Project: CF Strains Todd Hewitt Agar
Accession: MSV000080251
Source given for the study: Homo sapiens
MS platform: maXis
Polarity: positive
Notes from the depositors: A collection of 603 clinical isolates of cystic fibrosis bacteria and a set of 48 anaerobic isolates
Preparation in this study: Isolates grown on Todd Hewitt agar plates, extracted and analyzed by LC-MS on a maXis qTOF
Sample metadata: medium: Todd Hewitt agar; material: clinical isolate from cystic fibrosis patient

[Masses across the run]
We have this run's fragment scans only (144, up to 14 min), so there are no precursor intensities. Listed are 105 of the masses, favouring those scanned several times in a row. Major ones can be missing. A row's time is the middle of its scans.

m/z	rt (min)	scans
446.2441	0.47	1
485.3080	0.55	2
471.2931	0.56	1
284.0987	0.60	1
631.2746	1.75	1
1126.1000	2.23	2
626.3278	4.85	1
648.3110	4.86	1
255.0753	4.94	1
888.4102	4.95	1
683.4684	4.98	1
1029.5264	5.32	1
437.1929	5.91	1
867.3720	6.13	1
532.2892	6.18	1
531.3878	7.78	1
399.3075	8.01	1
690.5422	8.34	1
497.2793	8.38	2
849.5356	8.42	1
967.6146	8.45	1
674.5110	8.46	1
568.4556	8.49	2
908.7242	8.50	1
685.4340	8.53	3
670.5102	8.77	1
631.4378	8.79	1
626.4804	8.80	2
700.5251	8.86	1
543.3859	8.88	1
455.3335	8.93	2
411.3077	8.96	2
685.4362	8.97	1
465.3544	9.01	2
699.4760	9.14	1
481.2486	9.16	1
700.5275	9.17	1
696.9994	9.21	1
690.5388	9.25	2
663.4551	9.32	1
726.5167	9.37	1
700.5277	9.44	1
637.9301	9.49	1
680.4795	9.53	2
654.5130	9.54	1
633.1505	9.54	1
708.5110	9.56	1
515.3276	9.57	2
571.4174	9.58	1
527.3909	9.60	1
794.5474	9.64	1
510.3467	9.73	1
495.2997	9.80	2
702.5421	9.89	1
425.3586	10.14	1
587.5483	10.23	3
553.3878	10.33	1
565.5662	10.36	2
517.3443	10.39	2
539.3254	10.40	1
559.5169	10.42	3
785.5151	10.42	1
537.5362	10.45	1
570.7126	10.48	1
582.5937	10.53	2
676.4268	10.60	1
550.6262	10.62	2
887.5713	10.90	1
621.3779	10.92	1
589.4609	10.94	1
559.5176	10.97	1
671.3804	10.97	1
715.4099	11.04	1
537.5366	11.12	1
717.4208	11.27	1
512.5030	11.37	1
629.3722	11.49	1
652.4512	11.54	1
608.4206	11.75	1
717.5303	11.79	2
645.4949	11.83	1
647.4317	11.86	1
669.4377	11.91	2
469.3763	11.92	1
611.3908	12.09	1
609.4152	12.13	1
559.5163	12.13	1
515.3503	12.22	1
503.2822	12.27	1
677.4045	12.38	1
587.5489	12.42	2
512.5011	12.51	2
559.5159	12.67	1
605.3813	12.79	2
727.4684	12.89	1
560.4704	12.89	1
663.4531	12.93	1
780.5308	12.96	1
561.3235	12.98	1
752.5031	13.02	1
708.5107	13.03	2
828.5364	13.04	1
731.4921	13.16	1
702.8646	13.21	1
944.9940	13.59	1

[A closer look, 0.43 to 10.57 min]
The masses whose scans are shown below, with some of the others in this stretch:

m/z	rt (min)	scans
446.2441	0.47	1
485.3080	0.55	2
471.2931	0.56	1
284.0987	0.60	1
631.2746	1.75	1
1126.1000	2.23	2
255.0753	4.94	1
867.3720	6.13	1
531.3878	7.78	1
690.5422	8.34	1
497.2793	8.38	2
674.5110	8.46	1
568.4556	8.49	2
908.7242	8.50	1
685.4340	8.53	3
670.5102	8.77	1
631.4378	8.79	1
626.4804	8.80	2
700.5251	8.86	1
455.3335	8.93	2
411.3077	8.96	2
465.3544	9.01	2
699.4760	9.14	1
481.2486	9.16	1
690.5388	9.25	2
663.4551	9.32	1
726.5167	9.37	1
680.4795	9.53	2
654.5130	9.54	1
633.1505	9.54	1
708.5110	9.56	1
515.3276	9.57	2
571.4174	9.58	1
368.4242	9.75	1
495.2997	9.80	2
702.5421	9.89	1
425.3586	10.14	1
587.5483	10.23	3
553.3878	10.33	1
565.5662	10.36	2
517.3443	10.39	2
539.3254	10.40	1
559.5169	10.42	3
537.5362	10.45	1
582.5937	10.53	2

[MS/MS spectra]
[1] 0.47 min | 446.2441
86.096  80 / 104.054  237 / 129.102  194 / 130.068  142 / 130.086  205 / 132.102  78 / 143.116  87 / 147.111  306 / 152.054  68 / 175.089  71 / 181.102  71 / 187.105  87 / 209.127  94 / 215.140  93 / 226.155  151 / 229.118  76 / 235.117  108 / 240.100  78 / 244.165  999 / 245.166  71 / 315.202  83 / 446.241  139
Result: Ion C19H36N5O5S+, likely [M+H]+ of C19H35N5O5S; structure open. (p = 0.92). Likely class: Polypeptides.
Assigned peaks:
- 446.241 = precursor
- 315.202 = C14H27N4O4+ loss of C5H9NOS
- 244.165 = C11H22N3O3+
- 235.117 = C11H15N4O2+
- 229.118 = C10H17N2O4+
- 226.155 = C11H20N3O2+
- 215.140 = C10H19N2O3+
- 209.127 = C11H17N2O2+
- 181.102 = C14H13+
- 175.089 = C7H15N2OS+
- 152.054 = C4H10NO5+
- 147.111 = C6H15N2O2+
- 132.102 = C6H14NO2+
- 130.086 = C6H12NO2+
- 130.068 = C6H12NS+
- 129.102 = C6H13N2O+
- 104.054 = C4H10NS+
- 86.096 = C5H12N+
Structure candidates for C19H35N5O5S [M+H]+, most likely first:
- CSCCC(N)C(=O)NC(C)C(=O)N1CCCC1C(=O)NC(CCCCN)C(=O)O (in silico), p=21%
- not listed, p=79%

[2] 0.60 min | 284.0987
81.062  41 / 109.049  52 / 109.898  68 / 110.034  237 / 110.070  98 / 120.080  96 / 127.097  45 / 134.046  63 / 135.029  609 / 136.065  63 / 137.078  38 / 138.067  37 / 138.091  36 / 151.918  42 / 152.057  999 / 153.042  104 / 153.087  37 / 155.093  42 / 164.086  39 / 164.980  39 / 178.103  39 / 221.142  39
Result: Formula C10H13N5O5, ion [M+H]+. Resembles Guanosine (Nc1nc2c(ncn2C2OC(CO)C(O)C2O)c(=O)[nH]1) but not peak for peak; possibly an isomer. Could also be Crotonoside (Nc1[nH]c(=O)nc2c1ncn2C1OC(CO)C(O)C1O).
Assigned peaks:
- 152.057 = C5H6N5O+ loss of C5H8O4
- 110.034 = C4H4N3O+ loss of C6H10N2O4
- 109.049 = C3H9O4+ loss of C7H5N5O

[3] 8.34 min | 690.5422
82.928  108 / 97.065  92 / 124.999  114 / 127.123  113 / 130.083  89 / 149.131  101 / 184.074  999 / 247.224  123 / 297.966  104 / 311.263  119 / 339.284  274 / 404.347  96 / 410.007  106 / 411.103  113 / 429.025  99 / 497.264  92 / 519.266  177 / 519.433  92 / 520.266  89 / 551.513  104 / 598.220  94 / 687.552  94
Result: Level 3: PC O-30:1 | C38H76NO7P | [M+H]+.
Assigned peaks:
- 124.999 = C2H6O4P+
- 97.065 = C6H9O+

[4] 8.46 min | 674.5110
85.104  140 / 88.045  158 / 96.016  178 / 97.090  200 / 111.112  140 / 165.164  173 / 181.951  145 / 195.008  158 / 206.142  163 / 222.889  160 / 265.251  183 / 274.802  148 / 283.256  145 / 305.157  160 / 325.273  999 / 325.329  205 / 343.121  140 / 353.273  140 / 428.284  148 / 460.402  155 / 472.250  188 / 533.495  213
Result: Tentatively the lipid PE 32:0 (C37H74NO8P, [M+H-H2O]+).

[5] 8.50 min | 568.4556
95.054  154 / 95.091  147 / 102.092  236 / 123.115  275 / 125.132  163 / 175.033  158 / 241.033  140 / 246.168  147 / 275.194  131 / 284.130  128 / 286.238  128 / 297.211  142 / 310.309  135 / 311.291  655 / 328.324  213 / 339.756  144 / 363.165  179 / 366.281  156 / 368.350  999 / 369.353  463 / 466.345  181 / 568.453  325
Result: Tentative composition C33H62NO6+. A better scan would help confirm this.

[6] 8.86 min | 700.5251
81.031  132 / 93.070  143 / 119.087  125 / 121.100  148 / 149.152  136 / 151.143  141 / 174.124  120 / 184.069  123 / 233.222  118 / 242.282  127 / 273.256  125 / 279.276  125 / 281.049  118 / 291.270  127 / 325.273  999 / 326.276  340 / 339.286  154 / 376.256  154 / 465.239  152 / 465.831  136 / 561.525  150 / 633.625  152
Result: Tentative composition C39H75NO7P+. A better scan would help confirm this.

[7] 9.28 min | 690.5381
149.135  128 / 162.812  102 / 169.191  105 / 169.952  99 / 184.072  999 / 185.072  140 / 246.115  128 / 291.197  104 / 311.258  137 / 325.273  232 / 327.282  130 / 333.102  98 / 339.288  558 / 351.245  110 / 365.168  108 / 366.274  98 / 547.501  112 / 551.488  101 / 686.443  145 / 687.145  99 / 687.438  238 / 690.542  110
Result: Tentative formulas, best first: C38H77NO7P+ 0.14.

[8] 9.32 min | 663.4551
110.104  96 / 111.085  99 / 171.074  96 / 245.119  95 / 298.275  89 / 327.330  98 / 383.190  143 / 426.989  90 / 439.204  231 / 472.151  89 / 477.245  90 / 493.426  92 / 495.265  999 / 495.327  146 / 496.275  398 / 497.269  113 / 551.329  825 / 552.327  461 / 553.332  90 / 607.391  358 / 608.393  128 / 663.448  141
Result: [M+H]+ of C42H63O4P; a weak lead is Tris(2,4-di-tert-butylphenyl)phosphate, CC(C)(C)c1ccc(OP(=O)(Oc2ccc(C(C)(C)C)cc2C(C)(C)C)Oc2ccc(C(C)(C)C)cc2C(C)(C)C)c(C(C)(C)C)c1 or something close to it. (p = 0.57). Likely class: Organic phosphoric acids and derivatives.
Assigned peaks:
- 663.448 = precursor
- 607.391 = C38H56O4P+ loss of C4H8
- 551.329 = C34H48O4P+ loss of C8H16
- 495.265 = C30H40O4P+ loss of C12H24
- 439.204 = C26H32O4P+
Structure candidates for C42H63O4P [M+H]+, most likely first:
- Tris(2,4-di-tert-butylphenyl)phosphate, CC(C)(C)c1ccc(OP(=O)(Oc2ccc(C(C)(C)C)cc2C(C)(C)C)Oc2ccc(C(C)(C)C)cc2C(C)(C)C)c(C(C)(C)C)c1, p=43%
- tris(2,6-ditert-butylphenyl) phosphate, CC(C)(C)c1cccc(C(C)(C)C)c1OP(=O)(Oc1c(C(C)(C)C)cccc1C(C)(C)C)Oc1c(C(C)(C)C)cccc1C(C)(C)C, p=5%
- tris(2,5-ditert-butylphenyl) phosphate, CC(C)(C)c1ccc(C(C)(C)C)c(OP(=O)(Oc2cc(C(C)(C)C)ccc2C(C)(C)C)Oc2cc(C(C)(C)C)ccc2C(C)(C)C)c1, p=4%
- not listed, p=48%

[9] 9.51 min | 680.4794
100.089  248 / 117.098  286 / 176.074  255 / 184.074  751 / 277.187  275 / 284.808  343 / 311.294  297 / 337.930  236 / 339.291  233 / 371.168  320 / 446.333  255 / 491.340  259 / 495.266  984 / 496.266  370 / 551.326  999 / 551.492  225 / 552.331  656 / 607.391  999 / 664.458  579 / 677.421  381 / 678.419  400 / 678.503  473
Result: Tentative composition C42H67NO4P+. A better scan would help confirm this.

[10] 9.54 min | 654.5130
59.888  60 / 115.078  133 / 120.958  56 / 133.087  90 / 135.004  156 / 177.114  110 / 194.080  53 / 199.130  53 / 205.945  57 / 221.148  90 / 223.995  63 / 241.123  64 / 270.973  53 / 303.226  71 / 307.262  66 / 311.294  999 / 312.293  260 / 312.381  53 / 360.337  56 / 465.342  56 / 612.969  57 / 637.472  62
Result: Ion C34H72NO10+, likely [M+NH4]+ of C34H68O10; structure open. (p = 0.74).
Assigned peaks:
- 465.342 = C24H49O8+ loss of C10H23NO2
- 311.294 = C20H39O2+
- 307.262 = C20H35O2+
- 241.123 = C16H17O2+
- 194.080 = C10H12NO3+
Structure candidates for C34H68O10 [M+NH4]+, most likely first:
- CCCCCCCCCCCCCCCCCC(=O)OCCOCCOCCOCCOCCOCCOCCOCCO, p=45%
- CC(C)CCCCCCCCCCCCCCC(=O)OCCOCCOCCOCCOCCOCCOCCOCCO, p=6%
- CCCCCCCCCC(=O)OCCOCCOCCOCCOCCOCCOCCOCCOCCCCCCCC, p=3%
- not listed, p=46%

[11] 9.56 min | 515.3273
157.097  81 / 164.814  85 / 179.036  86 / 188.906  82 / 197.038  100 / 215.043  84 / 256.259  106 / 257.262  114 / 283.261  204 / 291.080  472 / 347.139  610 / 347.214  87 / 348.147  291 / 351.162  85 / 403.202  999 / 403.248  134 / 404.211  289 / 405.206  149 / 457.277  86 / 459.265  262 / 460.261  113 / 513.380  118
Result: Ion C31H48O4P+, likely [M+H]+ of C31H47O4P; structure open. (p = 0.83).
Assigned peaks:
- 459.265 = C27H40O4P+ loss of C4H8
- 403.202 = C23H32O4P+ loss of C8H16
- 347.139 = C19H24O4P+ loss of C12H24
Structure candidates for C31H47O4P [M+H]+, most likely first:
- CC(=O)CP(=O)(Oc1ccc(C(C)(C)C)cc1C(C)(C)C)Oc1ccc(C(C)(C)C)cc1C(C)(C)C (in silico), p=6%
- CC(C)(C)c1cc2c(c(C(C)(C)C)c1)OP(=O)(O)Oc1c(cc(C(C)(C)C)cc1C(C)(C)C)CCC2, p=6%
- not listed, p=88%

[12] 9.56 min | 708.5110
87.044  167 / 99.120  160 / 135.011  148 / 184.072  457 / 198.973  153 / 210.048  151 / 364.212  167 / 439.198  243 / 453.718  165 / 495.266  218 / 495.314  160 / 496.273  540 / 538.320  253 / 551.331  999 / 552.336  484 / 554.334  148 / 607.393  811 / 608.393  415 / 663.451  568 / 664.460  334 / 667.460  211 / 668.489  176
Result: Losses from the precursor: C2H7N to 663.451. By mass alone: 87.044 C4H7O2+.

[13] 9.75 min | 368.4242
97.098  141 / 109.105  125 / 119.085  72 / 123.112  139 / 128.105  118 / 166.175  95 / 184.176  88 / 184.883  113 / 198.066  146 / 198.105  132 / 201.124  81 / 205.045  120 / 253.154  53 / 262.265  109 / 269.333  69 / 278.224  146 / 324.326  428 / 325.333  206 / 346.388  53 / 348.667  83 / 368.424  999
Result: Tentative composition C25H54N+. A better scan would help confirm this. Some main peaks are unassigned, so the spectrum may be mixed.

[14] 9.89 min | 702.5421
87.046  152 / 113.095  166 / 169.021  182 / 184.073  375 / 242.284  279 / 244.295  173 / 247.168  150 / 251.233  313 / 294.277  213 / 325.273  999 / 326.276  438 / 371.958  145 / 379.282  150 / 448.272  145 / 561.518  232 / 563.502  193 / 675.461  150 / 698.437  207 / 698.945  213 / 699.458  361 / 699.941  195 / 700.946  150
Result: Tentative composition C39H77NO7P+.

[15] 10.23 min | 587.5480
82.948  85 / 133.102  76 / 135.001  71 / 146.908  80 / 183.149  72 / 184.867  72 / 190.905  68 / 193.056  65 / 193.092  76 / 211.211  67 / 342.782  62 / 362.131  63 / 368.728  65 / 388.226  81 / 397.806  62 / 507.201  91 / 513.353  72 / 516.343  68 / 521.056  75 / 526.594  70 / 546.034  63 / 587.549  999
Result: Tentative composition C36H72N2NaO2+. Another ion of the same compound would help confirm this.

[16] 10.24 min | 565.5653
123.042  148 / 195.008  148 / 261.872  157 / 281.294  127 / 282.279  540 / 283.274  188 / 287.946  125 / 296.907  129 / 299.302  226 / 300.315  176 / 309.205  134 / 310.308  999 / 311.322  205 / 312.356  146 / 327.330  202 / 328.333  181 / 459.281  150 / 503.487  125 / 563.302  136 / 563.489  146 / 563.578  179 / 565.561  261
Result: Tentative composition C36H73N2O2+. Some main peaks are unassigned, so the spectrum may be mixed.

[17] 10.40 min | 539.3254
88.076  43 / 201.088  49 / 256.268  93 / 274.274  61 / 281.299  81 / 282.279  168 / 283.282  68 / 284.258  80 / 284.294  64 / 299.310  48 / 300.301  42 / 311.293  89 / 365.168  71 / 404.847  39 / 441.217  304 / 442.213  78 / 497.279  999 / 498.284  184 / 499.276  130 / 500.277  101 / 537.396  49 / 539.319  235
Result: Ion C31H49NaO4P+, likely [M+Na]+ of C31H49O4P; structure open. (p = 0.88). Likely class: Organic phosphoric acids and derivatives. Another ion of the same compound would help confirm this.
Assigned peaks:
- 539.319 = precursor
- 497.279 = C28H43NaO4P+ loss of C3H6
- 441.217 = C24H35NaO4P+ loss of C7H14

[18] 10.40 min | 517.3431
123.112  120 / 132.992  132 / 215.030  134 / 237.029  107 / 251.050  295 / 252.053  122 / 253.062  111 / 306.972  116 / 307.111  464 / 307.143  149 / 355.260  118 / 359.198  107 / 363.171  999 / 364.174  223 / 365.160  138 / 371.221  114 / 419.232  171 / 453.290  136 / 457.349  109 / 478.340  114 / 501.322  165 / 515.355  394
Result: Elutes with scan 17, and the two masses fit one molecule, C31H49O4P, as [M+Na]+ there and [M+H]+ here. That would make the ion C31H50O4P+.

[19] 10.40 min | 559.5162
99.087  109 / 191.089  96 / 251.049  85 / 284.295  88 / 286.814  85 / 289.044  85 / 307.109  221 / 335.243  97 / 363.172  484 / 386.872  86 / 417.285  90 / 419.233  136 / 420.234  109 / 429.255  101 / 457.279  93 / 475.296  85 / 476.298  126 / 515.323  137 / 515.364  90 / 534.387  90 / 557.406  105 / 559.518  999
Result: Tentative composition C34H68N2NaO2+. Another ion of the same compound would help confirm this.

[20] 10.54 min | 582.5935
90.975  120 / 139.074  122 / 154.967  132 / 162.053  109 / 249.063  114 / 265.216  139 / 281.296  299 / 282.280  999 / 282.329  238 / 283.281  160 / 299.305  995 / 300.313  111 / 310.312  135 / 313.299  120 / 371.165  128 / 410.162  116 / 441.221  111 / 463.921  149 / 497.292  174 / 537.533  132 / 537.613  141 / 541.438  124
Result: Composition C36H76N3O2+; not identified further. Another ion of the same compound would help confirm this. (p = 0.95).
Assigned peaks:
- 537.533 = C34H69N2O2+ loss of C2H7N
- 310.312 = C20H40NO+
- 299.305 = C18H39N2O+
- 282.280 = C18H36NO+
- 281.296 = C18H37N2+
- 265.216 = C17H29O2+
- 139.074 = C8H11O2+

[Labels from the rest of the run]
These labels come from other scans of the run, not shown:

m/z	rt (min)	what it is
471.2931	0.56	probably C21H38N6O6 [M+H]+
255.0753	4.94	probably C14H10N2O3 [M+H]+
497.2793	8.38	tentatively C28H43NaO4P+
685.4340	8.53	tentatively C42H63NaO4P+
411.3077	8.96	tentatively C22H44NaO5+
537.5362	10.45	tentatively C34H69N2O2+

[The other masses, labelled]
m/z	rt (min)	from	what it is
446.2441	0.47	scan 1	probably C19H35N5O5S [M+H]+
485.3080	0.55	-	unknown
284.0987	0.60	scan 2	tentatively Guanosine or an isomer, C10H13N5O5 [M+H]+
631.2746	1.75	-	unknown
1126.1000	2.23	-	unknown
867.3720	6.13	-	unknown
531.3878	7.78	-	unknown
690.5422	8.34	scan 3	PC O-30:1, C38H76NO7P [M+H]+
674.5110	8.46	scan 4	tentatively PE 32:0, C37H74NO8P [M+H-H2O]+
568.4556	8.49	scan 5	tentatively C33H62NO6+
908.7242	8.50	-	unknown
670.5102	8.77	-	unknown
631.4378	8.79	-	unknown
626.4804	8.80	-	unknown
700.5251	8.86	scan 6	tentatively C39H75NO7P+
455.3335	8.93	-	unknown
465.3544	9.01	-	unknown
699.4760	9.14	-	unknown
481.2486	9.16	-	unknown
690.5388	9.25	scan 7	unknown
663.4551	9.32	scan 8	tentatively Tris(2,4-di-tert-butylphenyl)phosphate or an isomer, C42H63O4P [M+H]+, usually a lab contaminant
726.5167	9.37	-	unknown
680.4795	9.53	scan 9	tentatively C42H67NO4P+
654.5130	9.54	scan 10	probably C34H68O10 [M+NH4]+
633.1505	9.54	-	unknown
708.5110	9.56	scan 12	unknown
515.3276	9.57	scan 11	probably C31H47O4P [M+H]+
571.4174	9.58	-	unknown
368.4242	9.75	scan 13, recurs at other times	tentatively C25H54N+ (the spectrum may be mixed) (perhaps background, or a peak's tail)
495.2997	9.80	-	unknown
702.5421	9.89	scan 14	tentatively C39H77NO7P+
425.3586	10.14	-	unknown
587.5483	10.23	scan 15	tentatively C36H72N2NaO2+
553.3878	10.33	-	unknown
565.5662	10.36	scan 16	tentatively C36H73N2O2+ (the spectrum may be mixed)
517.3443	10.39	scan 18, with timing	probably [M+H]+ of the molecule that gives 539.3254 (C31H49O4P)
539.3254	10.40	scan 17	probably C31H49O4P [M+Na]+
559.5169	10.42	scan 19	tentatively C34H68N2NaO2+
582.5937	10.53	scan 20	probably C36H76N3O2+

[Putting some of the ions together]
- At 10.40 min, 2 masses probably come from one molecule, C31H49O4P: 539.3254 [M+Na]+ and 517.3443 [M+H]+.